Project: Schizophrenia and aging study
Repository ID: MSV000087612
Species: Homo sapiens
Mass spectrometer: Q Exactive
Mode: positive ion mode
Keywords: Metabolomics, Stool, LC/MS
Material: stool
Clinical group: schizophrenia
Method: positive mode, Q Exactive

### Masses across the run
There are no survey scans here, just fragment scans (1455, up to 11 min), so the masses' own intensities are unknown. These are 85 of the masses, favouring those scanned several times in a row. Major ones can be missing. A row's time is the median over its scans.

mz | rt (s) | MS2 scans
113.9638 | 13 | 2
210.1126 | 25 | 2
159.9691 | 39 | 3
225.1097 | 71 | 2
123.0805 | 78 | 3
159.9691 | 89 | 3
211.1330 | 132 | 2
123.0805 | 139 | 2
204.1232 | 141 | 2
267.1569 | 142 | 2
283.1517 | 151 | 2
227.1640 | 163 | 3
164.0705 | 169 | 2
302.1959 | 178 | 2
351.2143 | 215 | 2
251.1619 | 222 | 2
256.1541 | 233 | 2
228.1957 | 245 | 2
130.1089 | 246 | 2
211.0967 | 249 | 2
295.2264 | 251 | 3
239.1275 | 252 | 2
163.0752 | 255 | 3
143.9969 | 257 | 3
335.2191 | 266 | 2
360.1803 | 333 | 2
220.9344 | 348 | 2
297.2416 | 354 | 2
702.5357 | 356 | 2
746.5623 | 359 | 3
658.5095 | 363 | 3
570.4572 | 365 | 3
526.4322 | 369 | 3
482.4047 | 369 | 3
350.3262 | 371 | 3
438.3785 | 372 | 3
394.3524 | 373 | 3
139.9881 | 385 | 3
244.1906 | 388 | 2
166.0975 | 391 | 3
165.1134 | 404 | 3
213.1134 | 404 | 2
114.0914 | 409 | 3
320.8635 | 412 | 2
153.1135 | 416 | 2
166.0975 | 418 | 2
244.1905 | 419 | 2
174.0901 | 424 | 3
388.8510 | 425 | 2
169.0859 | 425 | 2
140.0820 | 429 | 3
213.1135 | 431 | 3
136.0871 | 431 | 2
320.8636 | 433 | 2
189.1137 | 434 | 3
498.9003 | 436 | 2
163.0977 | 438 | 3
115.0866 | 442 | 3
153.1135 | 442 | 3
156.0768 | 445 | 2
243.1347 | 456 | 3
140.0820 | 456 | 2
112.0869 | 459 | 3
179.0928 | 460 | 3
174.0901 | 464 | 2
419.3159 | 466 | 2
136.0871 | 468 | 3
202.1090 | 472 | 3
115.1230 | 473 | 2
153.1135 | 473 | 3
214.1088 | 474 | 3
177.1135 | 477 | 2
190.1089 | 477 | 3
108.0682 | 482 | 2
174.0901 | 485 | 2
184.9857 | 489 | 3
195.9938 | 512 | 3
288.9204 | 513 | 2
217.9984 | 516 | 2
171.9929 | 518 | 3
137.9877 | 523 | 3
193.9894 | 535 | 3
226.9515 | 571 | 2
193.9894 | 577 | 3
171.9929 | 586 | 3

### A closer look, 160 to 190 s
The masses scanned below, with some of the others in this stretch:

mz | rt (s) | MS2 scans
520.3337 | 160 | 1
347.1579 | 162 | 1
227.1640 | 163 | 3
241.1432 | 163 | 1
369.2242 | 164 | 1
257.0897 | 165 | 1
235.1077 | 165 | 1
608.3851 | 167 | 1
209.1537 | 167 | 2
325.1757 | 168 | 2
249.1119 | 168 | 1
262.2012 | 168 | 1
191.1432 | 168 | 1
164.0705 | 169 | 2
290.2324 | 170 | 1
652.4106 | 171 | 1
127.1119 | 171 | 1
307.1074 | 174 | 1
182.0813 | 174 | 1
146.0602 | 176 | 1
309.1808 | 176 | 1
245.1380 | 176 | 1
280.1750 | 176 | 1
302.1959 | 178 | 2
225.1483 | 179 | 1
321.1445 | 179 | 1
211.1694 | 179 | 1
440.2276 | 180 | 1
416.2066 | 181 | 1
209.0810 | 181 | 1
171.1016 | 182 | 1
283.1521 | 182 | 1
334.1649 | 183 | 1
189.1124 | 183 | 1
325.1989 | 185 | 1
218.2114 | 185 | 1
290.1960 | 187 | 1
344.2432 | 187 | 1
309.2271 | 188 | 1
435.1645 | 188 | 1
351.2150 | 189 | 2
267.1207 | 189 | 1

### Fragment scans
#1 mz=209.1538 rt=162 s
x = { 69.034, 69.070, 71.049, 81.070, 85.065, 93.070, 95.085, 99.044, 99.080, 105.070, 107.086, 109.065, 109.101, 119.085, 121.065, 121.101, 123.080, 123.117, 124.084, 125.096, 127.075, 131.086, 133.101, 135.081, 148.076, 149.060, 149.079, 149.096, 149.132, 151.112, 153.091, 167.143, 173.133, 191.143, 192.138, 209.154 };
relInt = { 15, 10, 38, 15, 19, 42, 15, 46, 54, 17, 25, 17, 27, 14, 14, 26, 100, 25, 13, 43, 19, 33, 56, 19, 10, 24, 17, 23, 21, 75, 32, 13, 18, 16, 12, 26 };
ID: Peaks explained: 151.112 C10H15O+, 133.101 C10H13+, 125.096 C8H13O+, 123.080 C8H11O+, 99.080 C6H11O+, 99.044 C5H7O2+. Ion formula C13H21O2+; adduct and structure open. (p = 1.00)

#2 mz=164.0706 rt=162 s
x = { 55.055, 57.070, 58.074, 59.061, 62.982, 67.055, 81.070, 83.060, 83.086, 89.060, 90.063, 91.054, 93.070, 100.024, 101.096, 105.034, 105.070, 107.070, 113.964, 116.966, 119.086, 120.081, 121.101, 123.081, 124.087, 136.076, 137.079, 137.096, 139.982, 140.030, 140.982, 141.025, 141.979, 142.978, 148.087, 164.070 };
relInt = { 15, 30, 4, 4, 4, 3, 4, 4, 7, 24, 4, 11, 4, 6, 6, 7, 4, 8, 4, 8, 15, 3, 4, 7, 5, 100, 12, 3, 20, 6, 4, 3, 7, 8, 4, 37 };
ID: Fragment formulas: 136.076 C8H10NO+, 105.034 C7H5O+, 91.054 C7H7+, 55.055 C4H7+. Ion formula C9H10NO2+; adduct and structure open. (p = 1.00).
Ranked candidates for C9H11NO3 [M+H-H2O]+:
- Tyrosine, NC(Cc1ccc(O)cc1)C(=O)O 0.15
- none of these 0.85

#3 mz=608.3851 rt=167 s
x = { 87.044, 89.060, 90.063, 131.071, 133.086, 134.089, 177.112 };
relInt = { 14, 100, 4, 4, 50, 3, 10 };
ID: Assigned ions: 133.086 C6H13O3+, 89.060 C4H9O2+. Level 3: C26H54O14 | [M+NH4]+ | HO-PEG13-OH or isomer | OCCOCCOCCOCCOCCOCCOCCOCCOCCOCCOCCOCCOCCO

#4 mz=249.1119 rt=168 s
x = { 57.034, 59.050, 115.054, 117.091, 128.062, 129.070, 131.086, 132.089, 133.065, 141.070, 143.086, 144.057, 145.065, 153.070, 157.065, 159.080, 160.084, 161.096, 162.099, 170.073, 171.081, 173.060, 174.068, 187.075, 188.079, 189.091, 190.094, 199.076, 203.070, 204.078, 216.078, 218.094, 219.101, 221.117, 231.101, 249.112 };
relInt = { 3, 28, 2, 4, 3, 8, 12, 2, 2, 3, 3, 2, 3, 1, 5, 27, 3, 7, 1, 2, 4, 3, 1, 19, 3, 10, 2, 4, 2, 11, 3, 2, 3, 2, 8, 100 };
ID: Assigned ions: 187.075 C12H11O2+, 159.080 C11H11O+, 131.086 C10H11+, 59.050 C3H7O+. Ion formula C14H17O4+; adduct and structure open. (p = 1.00)

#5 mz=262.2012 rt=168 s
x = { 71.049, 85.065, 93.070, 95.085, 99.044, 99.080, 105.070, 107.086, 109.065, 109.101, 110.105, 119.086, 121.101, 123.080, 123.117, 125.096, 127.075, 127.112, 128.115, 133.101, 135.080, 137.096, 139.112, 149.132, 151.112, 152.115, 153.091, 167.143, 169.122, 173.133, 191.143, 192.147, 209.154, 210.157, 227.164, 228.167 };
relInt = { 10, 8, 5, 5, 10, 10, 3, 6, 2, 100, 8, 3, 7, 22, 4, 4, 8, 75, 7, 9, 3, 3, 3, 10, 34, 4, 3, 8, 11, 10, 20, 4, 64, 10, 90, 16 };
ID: Assigned product ions: 227.164 C13H23O3+, 109.101 C8H13+. C13H28NO4+; most likely C13H24O4 as [M+NH4]+. No structure assigned. (p = 0.99).
Ranked candidates for C13H24O4 [M+NH4]+:
- CC(=O)CCC(O)C1(C)CCC(C(C)(C)O)O1 0.11
- none of these 0.89

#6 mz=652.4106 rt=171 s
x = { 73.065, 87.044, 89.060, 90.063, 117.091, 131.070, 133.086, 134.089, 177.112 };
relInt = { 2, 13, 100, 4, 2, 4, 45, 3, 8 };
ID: Peaks explained: 177.112 C8H17O4+, 133.086 C6H13O3+, 131.070 C6H11O3+, 89.060 C4H9O2+, 87.044 C4H7O2+, 73.065 C4H9O+. Level 3: C28H58O15 | [M+NH4]+ | HO-PEG14-OH or isomer | OCCOCCOCCOCCOCCOCCOCCOCCOCCOCCOCCOCCOCCOCCO

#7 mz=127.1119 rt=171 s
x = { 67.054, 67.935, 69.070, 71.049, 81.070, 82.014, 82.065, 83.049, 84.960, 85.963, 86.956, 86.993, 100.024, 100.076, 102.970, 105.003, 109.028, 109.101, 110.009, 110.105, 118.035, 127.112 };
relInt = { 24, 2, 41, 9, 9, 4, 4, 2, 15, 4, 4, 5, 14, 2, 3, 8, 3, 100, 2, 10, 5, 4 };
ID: Peaks explained: 109.101 C8H13+, 81.070 C6H9+, 71.049 C4H7O+, 69.070 C5H9+, 67.054 C5H7+. Ion formula C8H15O+; adduct and structure open. (p = 1.00).
Ranked candidates for C8H14O [M+H]+:
- sulcatone, CC(=O)CCC=C(C)C 0.17
- 5-Octen-2-one, CCC=CCCC(C)=O 0.05
- 5-Methyl-5-hepten-2-one, CC=C(C)CCC(C)=O 0.05
- none of these 0.73

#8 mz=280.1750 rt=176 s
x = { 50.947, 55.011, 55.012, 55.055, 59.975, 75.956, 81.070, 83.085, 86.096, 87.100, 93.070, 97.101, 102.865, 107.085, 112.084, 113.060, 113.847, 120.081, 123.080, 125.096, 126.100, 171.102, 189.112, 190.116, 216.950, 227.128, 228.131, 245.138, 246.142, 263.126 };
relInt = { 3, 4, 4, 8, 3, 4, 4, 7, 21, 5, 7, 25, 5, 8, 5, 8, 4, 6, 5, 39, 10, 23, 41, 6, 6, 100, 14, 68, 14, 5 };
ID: Fragment formulas: 245.138 C12H21O5+, 227.128 C12H19O4+, 189.112 C9H17O4+. Ion formula C12H26NO6+; adduct and structure open. (p = 1.00)

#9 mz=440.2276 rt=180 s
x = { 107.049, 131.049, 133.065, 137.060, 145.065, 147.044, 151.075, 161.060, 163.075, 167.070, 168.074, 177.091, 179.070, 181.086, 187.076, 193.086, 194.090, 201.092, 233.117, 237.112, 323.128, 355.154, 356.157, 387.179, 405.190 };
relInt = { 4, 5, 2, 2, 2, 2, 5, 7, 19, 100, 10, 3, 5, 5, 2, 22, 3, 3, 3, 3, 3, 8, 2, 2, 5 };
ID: Assigned product ions: 193.086 C11H13O3+, 167.070 C9H11O3+. [M+NH4]+ of C22H30O8; best candidate, uncertain: 5,5'-Dimethoxysecoisolariciresinol, COc1cc(CC(CO)C(CO)Cc2cc(OC)c(O)c(OC)c2)cc(OC)c1O. (p = 0.54). Likely class: Dibenzylbutane lignans.
Ranked candidates for C22H30O8 [M+NH4]+:
- 5,5'-Dimethoxysecoisolariciresinol, COc1cc(CC(CO)C(CO)Cc2cc(OC)c(O)c(OC)c2)cc(OC)c1O 0.54
- none of these 0.46

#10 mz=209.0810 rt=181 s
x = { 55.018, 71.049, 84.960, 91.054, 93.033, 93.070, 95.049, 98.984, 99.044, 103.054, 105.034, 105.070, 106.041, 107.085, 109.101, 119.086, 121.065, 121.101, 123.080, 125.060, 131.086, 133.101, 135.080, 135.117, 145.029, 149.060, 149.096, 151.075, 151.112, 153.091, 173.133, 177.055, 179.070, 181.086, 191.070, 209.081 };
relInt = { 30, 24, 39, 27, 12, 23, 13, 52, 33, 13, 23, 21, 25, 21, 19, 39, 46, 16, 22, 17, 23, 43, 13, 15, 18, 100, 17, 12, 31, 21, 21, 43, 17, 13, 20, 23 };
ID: Fragment formulas: 177.055 C10H9O3+, 149.060 C9H9O2+, 121.065 C8H9O+, 119.086 C9H11+. [M+H]+ of C11H12O4: Sinapaldehyde, COc1cc(C=CC=O)cc(OC)c1O, or an isomer much like it. (p = 0.92).
Ranked candidates for C11H12O4 [M+H]+:
- Sinapaldehyde, COc1cc(C=CC=O)cc(OC)c1O 0.36
- none of these 0.64

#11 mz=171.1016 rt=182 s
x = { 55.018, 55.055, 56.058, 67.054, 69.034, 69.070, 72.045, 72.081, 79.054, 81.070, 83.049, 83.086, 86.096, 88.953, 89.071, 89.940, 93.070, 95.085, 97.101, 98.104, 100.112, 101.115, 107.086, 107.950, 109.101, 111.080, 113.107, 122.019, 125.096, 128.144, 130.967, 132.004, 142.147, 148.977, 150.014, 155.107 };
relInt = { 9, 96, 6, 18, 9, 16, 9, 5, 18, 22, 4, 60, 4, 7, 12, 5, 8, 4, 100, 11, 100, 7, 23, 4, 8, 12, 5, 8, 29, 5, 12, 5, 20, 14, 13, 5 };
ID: C9H15O3+; most likely C9H14O3 as [M+H]+. No structure assigned. (p = 0.76)

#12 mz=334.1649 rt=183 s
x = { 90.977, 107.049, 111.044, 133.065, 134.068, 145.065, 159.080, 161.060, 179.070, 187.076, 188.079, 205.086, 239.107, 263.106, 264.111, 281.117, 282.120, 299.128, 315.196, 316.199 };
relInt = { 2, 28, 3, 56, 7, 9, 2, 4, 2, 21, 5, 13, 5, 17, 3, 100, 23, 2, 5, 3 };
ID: Assigned product ions: 281.117 C18H17O3+, 133.065 C9H9O+, 107.049 C7H7O+. C18H24NO5+; most likely C18H20O5 as [M+NH4]+. No structure assigned. (p = 0.96)

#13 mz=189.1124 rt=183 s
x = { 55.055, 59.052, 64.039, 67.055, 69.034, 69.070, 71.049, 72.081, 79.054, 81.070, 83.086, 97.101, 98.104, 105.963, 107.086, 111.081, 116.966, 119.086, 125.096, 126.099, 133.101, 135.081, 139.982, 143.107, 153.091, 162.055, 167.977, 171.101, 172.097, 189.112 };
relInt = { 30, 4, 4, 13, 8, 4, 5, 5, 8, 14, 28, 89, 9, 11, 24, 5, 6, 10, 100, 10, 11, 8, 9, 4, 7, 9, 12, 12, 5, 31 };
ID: Assigned ions: 125.096 C8H13O+, 97.101 C7H13+, 83.086 C6H11+, 55.055 C4H7+. C9H17O4+; most likely C9H16O4 as [M+H]+. No structure assigned. (p = 0.96). Likely class: Fatty Acyls.
Ranked candidates for C9H16O4 [M+H]+:
- Azelaic acid, O=C(O)CCCCCCCC(=O)O 0.50
- 3-ethylheptanedioic acid, CCC(CCCC(=O)O)CC(=O)O 0.03
- 3,4-dimethylheptanedioic acid, CC(CCC(=O)O)C(C)CC(=O)O 0.03
- none of these 0.44

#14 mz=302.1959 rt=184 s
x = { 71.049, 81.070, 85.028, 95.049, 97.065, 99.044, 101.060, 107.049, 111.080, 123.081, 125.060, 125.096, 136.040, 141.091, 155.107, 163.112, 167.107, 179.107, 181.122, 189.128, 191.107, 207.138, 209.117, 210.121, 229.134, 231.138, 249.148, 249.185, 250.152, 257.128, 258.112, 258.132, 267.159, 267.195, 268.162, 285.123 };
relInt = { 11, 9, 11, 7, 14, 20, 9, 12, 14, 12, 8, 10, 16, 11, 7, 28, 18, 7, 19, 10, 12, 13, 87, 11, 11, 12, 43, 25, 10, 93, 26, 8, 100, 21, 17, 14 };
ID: Peaks explained: 267.159 C15H23O4+, 249.148 C15H21O3+, 209.117 C12H17O3+, 181.122 C11H17O2+, 163.112 C11H15O+, 99.044 C5H7O2+. C15H28NO5+; most likely C15H24O5 as [M+NH4]+. No structure assigned. (p = 0.96)

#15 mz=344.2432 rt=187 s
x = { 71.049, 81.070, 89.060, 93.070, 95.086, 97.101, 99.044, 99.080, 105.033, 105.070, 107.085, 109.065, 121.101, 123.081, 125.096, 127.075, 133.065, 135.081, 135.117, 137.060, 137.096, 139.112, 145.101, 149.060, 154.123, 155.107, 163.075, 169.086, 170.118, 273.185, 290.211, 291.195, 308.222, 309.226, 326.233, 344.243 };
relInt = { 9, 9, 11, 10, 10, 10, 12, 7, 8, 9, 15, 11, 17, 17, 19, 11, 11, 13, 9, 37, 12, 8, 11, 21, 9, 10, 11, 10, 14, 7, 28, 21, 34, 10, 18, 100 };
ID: Fragments: 308.222 C18H30NO3+, 137.060 C8H9O2+. Ion formula C18H34NO5+; adduct and structure open. (p = 0.98)

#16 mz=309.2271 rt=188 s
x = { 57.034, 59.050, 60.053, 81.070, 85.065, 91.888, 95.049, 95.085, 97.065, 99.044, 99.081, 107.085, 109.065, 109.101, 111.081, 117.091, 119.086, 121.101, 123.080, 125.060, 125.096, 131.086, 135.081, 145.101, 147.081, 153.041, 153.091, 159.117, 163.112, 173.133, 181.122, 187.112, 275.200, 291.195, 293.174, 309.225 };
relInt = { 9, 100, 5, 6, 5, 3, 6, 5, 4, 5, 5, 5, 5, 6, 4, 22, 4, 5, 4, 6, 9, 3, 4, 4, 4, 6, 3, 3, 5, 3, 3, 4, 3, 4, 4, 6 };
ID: C15H33O6+; most likely C15H32O6 as [M+H]+. No structure assigned. (p = 0.99)

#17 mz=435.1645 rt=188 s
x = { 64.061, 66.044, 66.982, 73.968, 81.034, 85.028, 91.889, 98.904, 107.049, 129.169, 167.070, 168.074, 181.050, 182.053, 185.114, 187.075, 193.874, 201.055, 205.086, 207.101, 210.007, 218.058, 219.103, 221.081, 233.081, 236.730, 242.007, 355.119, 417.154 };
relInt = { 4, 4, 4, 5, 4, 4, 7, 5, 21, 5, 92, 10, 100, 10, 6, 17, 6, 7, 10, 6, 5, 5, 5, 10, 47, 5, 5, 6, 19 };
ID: Peaks explained: 181.050 C9H9O4+, 167.070 C9H11O3+. C22H27O9+; most likely C22H26O9 as [M+H]+. No structure assigned. (p = 0.94). Likely class: Furanoid lignans.
Ranked candidates for C22H26O9 [M+H]+:
- Ciwujiatone, COc1cc(C(=O)C2COC(c3cc(OC)c(O)c(OC)c3)C2CO)cc(OC)c1O 0.45
- COc1cc(C2OCC3C2COC3(O)c2cc(OC)c(O)c(OC)c2)cc(OC)c1O (in silico) 0.03
- none of these 0.52

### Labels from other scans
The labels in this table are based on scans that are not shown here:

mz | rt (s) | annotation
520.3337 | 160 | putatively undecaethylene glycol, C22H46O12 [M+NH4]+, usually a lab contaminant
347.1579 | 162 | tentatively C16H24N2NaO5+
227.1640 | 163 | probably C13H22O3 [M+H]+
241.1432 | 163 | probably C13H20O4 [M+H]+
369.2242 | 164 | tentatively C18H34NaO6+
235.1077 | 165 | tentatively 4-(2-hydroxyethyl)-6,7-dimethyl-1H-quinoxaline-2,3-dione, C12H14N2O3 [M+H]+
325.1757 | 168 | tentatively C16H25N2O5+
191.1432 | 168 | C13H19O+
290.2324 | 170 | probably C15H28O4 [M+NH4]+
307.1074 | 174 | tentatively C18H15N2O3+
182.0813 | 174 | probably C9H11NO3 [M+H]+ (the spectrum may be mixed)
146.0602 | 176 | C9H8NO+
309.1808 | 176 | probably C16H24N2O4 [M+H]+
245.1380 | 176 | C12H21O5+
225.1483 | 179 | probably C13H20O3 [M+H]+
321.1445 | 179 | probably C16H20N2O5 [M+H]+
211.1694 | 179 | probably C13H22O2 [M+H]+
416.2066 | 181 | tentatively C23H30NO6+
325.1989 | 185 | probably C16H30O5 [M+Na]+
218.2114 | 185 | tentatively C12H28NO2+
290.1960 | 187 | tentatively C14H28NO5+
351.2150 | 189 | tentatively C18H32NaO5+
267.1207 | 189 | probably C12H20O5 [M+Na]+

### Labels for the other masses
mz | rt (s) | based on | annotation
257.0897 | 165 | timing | probably [M+Na]+ of the molecule that gives 235.1077 (C12H14N2O3)
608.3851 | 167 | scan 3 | tentatively HO-PEG13-OH or an isomer, C26H54O14 [M+NH4]+, usually a lab contaminant
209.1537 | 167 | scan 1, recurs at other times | C13H21O2+ (perhaps background, or a peak's tail)
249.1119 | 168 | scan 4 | C14H17O4+
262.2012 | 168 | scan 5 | probably C13H24O4 [M+NH4]+
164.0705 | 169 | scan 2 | C9H10NO2+
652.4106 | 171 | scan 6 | tentatively HO-PEG14-OH or an isomer, C28H58O15 [M+NH4]+, usually a lab contaminant
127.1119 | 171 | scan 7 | C8H15O+
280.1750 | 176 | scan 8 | C12H26NO6+
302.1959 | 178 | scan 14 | probably C15H24O5 [M+NH4]+
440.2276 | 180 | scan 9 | tentatively 5,5'-Dimethoxysecoisolariciresinol, C22H30O8 [M+NH4]+
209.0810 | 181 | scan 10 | Sinapaldehyde or an isomer, C11H12O4 [M+H]+
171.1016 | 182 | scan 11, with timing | probably [M+H-H2O]+ of the molecule that gives 189.1124 (C9H16O4)
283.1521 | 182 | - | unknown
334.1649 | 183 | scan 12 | probably C18H20O5 [M+NH4]+
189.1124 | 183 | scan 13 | probably C9H16O4 [M+H]+
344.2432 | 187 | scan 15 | C18H34NO5+
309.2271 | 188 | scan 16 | probably C15H32O6 [M+H]+
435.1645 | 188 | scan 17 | probably C22H26O9 [M+H]+

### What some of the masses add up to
- At 165 s, 2 masses probably come from one molecule, tentatively 4-(2-hydroxyethyl)-6,7-dimethyl-1H-quinoxaline-2,3-dione (C12H14N2O3): 235.1077 [M+H]+ and 257.0897 [M+Na]+.
- At 183 s, 2 masses probably come from one molecule, C9H16O4: 189.1124 [M+H]+ and 171.1016 [M+H-H2O]+.